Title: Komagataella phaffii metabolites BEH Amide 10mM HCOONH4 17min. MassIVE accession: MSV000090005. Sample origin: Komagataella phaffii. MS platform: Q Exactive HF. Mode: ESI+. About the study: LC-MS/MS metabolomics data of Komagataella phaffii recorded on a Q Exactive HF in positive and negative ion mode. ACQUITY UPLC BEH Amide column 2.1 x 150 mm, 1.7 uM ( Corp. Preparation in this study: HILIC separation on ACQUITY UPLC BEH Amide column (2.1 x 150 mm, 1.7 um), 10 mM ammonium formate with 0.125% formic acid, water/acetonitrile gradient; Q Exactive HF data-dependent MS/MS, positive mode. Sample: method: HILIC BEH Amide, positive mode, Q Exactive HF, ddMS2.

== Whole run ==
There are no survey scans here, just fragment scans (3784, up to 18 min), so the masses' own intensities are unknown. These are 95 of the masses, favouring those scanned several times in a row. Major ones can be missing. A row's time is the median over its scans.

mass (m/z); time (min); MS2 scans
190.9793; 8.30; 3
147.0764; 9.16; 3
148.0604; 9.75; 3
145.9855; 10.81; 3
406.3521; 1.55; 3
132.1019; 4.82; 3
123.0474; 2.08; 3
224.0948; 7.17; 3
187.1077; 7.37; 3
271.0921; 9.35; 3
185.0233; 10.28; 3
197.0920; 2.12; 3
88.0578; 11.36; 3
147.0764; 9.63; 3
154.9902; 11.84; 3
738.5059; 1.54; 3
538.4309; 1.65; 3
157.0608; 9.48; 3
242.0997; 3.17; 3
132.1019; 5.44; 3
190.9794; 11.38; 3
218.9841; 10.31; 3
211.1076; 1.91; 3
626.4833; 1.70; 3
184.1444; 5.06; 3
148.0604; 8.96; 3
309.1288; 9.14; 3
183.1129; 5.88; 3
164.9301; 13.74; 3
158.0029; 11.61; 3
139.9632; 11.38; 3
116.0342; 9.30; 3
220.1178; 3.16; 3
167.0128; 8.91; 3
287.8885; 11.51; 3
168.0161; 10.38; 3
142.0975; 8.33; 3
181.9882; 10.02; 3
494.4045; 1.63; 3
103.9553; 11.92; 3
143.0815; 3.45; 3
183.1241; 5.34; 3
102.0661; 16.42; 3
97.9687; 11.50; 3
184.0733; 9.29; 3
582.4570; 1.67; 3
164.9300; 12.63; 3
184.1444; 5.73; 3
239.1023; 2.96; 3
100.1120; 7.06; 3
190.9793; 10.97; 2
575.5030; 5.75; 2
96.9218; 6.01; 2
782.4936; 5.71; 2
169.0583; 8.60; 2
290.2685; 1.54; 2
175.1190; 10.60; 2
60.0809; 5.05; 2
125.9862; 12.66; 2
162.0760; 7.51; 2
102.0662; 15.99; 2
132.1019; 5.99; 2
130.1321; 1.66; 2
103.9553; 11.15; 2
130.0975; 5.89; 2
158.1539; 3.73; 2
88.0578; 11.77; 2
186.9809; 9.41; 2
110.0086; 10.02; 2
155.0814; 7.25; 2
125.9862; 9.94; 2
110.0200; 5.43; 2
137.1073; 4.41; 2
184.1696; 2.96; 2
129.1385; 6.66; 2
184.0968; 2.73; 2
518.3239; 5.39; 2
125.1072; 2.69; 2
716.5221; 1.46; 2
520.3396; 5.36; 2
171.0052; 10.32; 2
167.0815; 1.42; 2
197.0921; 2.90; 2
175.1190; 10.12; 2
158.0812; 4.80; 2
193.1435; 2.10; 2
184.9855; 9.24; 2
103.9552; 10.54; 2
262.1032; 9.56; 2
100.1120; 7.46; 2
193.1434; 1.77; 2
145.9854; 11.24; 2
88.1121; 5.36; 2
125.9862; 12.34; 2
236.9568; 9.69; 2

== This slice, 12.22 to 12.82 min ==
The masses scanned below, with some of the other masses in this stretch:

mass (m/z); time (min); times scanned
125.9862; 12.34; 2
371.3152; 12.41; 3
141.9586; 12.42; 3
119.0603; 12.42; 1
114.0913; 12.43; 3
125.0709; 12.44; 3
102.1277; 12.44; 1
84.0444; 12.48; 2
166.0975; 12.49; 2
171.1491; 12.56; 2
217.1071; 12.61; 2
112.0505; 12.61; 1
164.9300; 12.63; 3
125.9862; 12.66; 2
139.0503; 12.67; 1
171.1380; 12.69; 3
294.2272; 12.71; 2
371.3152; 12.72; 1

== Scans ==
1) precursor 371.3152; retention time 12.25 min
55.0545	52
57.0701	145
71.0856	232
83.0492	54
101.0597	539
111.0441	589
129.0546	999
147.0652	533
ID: Di(2-ethylhexyl) adipate, C22H42O4, [M+H]+, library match (level 2). SMILES CCCCC(CC)COC(=O)CCCCC(=O)OCC(CC)CCCC.
Fragment ions: 147.0652 C6H11O4+; 129.0546 C6H9O3+; 111.0441 C6H7O2+; 101.0597 C5H9O2+; 83.0492 C5H7O+; 71.0856 C5H11+; 57.0701 C4H9+ (piece *CCCC); 55.0545 C4H7+

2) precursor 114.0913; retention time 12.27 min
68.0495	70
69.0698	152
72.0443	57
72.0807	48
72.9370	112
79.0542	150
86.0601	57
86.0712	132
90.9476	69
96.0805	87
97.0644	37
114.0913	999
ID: Ion C6H12NO+, likely [M+H]+ of C6H11NO; structure open.
Fragment ions: 114.0913 precursor; 97.0644 C6H9O+ (NH3 lost); 96.0805 C6H10N+ (H2O lost); 86.0601 C4H8NO+ (C2H4 lost); 79.0542 C6H7+ (H2O + NH3 lost); 72.0807 C4H10N+ (C2H2O lost); 72.0443 C3H6NO+ (C3H6 lost); 69.0698 C5H9+ (CH3NO lost); 68.0495 C4H6N+ (C2H6O lost)
Structure candidates, most likely first: 0.34 Caprolactam, OC1=NCCCCC1 as [M+H]+; 0.04 Aminocaproic acid, NCCCCCC(=O)O as [M+H-H2O]+; 0.62 not listed

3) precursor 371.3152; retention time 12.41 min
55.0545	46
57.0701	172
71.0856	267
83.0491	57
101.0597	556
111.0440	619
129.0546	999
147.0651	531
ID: [M+H]+, C22H42O4, C(=O)(CCCCC(=O)OCC(CC)CCCC)OCC(CC)CCCC, Di(2-ethylhexyl) adipate [level 2].
Fragment ions: 147.0651 C6H11O4+; 129.0546 C6H9O3+; 111.0440 C6H7O2+; 101.0597 C5H9O2+; 83.0491 C5H7O+; 71.0856 C5H11+; 57.0701 C4H9+ (piece *CCCC); 55.0545 C4H7+

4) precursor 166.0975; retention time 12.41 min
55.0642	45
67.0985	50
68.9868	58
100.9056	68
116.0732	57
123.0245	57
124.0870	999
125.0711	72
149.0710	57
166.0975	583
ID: Ion C8H12N3O+, likely [M+H]+ of C8H11N3O; structure open.
Fragment ions: 166.0975 precursor; 149.0710 C8H9N2O+ (NH3 lost); 125.0711 C6H9N2O+ (C2H3N lost); 124.0870 C6H10N3+ (C2H2O lost)
Structure candidates for C8H11N3O [M+H]+, most likely first: 0.06 CC(=O)Nc1nc(N)ccc1C (in silico); 0.05 CC(=O)Nc1cc(C)cc(N)n1 (in silico); 0.04 CC(=O)Nc1ccc(C)c(N)n1 (in silico); 0.85 not listed

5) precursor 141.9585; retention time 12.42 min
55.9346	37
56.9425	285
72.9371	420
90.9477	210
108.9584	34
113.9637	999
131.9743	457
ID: Likely inorganic or metal-containing ion.

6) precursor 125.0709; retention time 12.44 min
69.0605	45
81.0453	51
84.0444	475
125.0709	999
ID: Ion formula C6H9N2O+; adduct and structure open.
Fragment ions: 125.0709 precursor; 84.0444 C4H6NO+ (C2H3N lost); 81.0453 C4H5N2+ (C2H4O lost)

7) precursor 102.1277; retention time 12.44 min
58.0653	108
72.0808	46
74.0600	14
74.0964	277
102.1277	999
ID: Ion C6H16N+, likely [M+H]+ of C6H15N; structure open.
Fragment ions: 102.1277 precursor; 74.0964 C4H12N+ (C2H4 lost); 72.0808 C4H10N+ (C2H6 lost); 58.0653 C3H8N+ (C3H8 lost)
Structure candidates for C6H15N [M+H]+, most likely first: 0.45 Triethylamine, CCN(CC)CC; 0.55 not listed

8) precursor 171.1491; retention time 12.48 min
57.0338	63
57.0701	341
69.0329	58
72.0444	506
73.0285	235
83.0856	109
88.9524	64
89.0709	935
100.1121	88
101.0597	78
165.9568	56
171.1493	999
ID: Ion C9H19N2O+, likely [M+H]+ of C9H18N2O; structure open.
Fragment ions: 171.1493 precursor; 100.1121 C6H14N+ (C3H5NO lost); 89.0709 C3H9N2O+ (C6H10 lost); 83.0856 C6H11+ (C3H8N2O lost); 72.0444 C3H6NO+ (C6H13N lost); 69.0329 C4H5O+; 57.0701 C4H9+; 57.0338 C3H5O+
Structure candidates for C9H18N2O [M+H]+, most likely first: 0.36 3-Cyclohexyl-1,1-dimethylurea, CN(C)C(=O)NC1CCCCC1; 0.64 not listed

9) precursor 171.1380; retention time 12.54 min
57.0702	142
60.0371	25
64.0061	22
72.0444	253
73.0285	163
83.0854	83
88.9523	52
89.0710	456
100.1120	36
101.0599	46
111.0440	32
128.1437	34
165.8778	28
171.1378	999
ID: Ion C10H19O2+, likely [M+H]+ of C10H18O2; structure open.

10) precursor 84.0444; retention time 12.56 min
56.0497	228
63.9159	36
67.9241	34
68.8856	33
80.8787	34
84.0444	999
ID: Ion C4H6NO+, likely [M+H]+ of C4H5NO; structure open.
Fragment ions: 84.0444 precursor; 56.0497 C3H6N+ (CO lost)
Structure candidates for C4H5NO [M+H]+, most likely first: 0.07 allyl isocyanate, C=CCN=C=O; 0.04 3-methylideneazetidin-2-one, C=C1CNC1=O; 0.03 3-ethenylaziridin-2-one, C=CC1NC1=O; 0.86 not listed

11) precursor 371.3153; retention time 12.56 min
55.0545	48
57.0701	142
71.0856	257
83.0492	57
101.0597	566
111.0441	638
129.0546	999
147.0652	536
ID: [M+H]+, C22H42O4, CCCCC(CC)COC(=O)CCCCC(=O)OCC(CC)CCCC, Di(2-ethylhexyl) adipate [level 2].
Fragment ions: 147.0652 C6H11O4+; 129.0546 C6H9O3+; 111.0441 C6H7O2+; 101.0597 C5H9O2+; 83.0492 C5H7O+; 71.0856 C5H11+; 57.0701 C4H9+ (piece *CCCC); 55.0545 C4H7+

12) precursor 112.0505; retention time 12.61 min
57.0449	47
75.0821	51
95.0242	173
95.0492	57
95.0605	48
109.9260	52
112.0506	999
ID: Ion C4H6N3O+, likely [M+H]+ of C4H5N3O; structure open.
Fragment ions: 112.0506 precursor; 95.0242 C4H3N2O+ (NH3 lost); 57.0449 C2H5N2+ (C2HNO lost)
Structure candidates for C4H5N3O [M+H]+, most likely first: 0.35 Cytosine, N=c1ccnc(O)[nH]1; 0.65 not listed

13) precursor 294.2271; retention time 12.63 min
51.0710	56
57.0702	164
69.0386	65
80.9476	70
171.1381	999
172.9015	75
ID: Ion formula C14H32NO5+; adduct and structure open. A better scan would help confirm this. Much of the strong signal is not assigned to this ion.

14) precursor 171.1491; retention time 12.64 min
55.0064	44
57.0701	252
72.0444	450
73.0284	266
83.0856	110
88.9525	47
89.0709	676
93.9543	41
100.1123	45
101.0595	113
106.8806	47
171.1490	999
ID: Ion C9H19N2O+, likely [M+H]+ of C9H18N2O; structure open.
Fragment ions: 171.1490 precursor; 100.1123 C6H14N+ (C3H5NO lost); 89.0709 C3H9N2O+ (C6H10 lost); 83.0856 C6H11+ (C3H8N2O lost); 72.0444 C3H6NO+ (C6H13N lost); 57.0701 C4H9+
Structure candidates for C9H18N2O [M+H]+, most likely first: 0.36 3-Cyclohexyl-1,1-dimethylurea, CN(C)C(=O)NC1CCCCC1; 0.64 not listed

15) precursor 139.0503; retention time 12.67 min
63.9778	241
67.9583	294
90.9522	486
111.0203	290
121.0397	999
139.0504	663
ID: Ion C6H7N2O2+, likely [M+H]+ of C6H6N2O2; structure open.

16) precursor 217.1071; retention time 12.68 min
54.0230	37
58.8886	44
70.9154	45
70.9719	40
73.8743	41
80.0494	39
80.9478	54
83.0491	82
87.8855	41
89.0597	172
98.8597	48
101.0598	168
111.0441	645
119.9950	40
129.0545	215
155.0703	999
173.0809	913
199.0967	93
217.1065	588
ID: [M+H]+ of C10H16O5; a weak lead is Lactone G (AA-DEG), O=C1CCCCC(=O)OCCOCCO1 or something close to it.
Fragment ions: 217.1065 precursor; 199.0967 C10H15O4+ (H2O lost); 173.0809 C8H13O4+ (C2H4O lost); 155.0703 C8H11O3+ (C2H6O2 lost); 129.0545 C6H9O3+ (C4H8O2 lost); 111.0441 C6H7O2+; 101.0598 C5H9O2+; 89.0597 C4H9O2+; 83.0491 C5H7O+
Structure candidates for C10H16O5 [M+H]+, most likely first: 0.33 Lactone G (AA-DEG), O=C1CCCCC(=O)OCCOCCO1; 0.67 not listed

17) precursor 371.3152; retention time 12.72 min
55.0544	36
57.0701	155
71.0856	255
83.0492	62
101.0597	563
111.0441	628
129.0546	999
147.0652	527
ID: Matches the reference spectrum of Di(2-ethylhexyl) adipate. Formula C22H42O4, ion [M+H]+, structure CCCCC(CC)COC(=O)CCCCC(=O)OCC(CC)CCCC.
Fragment ions: 147.0652 C6H11O4+; 129.0546 C6H9O3+; 111.0441 C6H7O2+; 101.0597 C5H9O2+; 83.0492 C5H7O+; 71.0856 C5H11+; 57.0701 C4H9+ (piece *CCCC); 55.0544 C4H7+

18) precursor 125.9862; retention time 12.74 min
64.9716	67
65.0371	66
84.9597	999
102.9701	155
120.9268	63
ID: Likely inorganic or metal-containing ion.

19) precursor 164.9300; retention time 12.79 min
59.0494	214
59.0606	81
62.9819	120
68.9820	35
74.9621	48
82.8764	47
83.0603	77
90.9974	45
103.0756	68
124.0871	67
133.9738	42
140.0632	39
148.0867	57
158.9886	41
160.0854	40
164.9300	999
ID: Unassigned.

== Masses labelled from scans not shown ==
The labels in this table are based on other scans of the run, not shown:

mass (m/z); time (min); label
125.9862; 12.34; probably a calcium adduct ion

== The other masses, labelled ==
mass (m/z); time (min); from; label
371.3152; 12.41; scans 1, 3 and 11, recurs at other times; putatively Di(2-ethylhexyl) adipate, C22H42O4 [M+H]+, usually a lab contaminant (perhaps background, or a peak's tail)
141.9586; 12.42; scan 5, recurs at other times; probably an inorganic or metal-containing ion (perhaps background, or a peak's tail)
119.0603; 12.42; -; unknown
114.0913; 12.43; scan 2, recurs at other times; probably C6H11NO [M+H]+ (perhaps background, or a peak's tail)
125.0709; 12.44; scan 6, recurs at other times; C6H9N2O+ (perhaps background, or a peak's tail)
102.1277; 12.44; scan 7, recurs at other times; probably C6H15N [M+H]+ (perhaps background, or a peak's tail)
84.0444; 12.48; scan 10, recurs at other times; probably C4H5NO [M+H]+ (perhaps background, or a peak's tail)
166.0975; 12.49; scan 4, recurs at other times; probably C8H11N3O [M+H]+ (perhaps background, or a peak's tail)
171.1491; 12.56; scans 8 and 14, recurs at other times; probably C9H18N2O [M+H]+ (perhaps background, or a peak's tail)
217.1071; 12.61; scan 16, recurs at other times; tentatively Lactone G (AA-DEG) or an isomer, C10H16O5 [M+H]+, usually a lab contaminant (perhaps background, or a peak's tail)
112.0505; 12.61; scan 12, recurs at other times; probably C4H5N3O [M+H]+ (perhaps background, or a peak's tail)
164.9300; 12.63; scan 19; unknown
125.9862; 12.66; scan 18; probably an inorganic or metal-containing ion
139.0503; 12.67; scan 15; probably C6H6N2O2 [M+H]+
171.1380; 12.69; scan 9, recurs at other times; probably C10H18O2 [M+H]+ (perhaps background, or a peak's tail)
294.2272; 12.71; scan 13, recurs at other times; probably C14H32NO5+ (the spectrum may be mixed) (perhaps background, or a peak's tail)
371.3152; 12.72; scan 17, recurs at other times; putatively Di(2-ethylhexyl) adipate, C22H42O4 [M+H]+, usually a lab contaminant (perhaps background, or a peak's tail)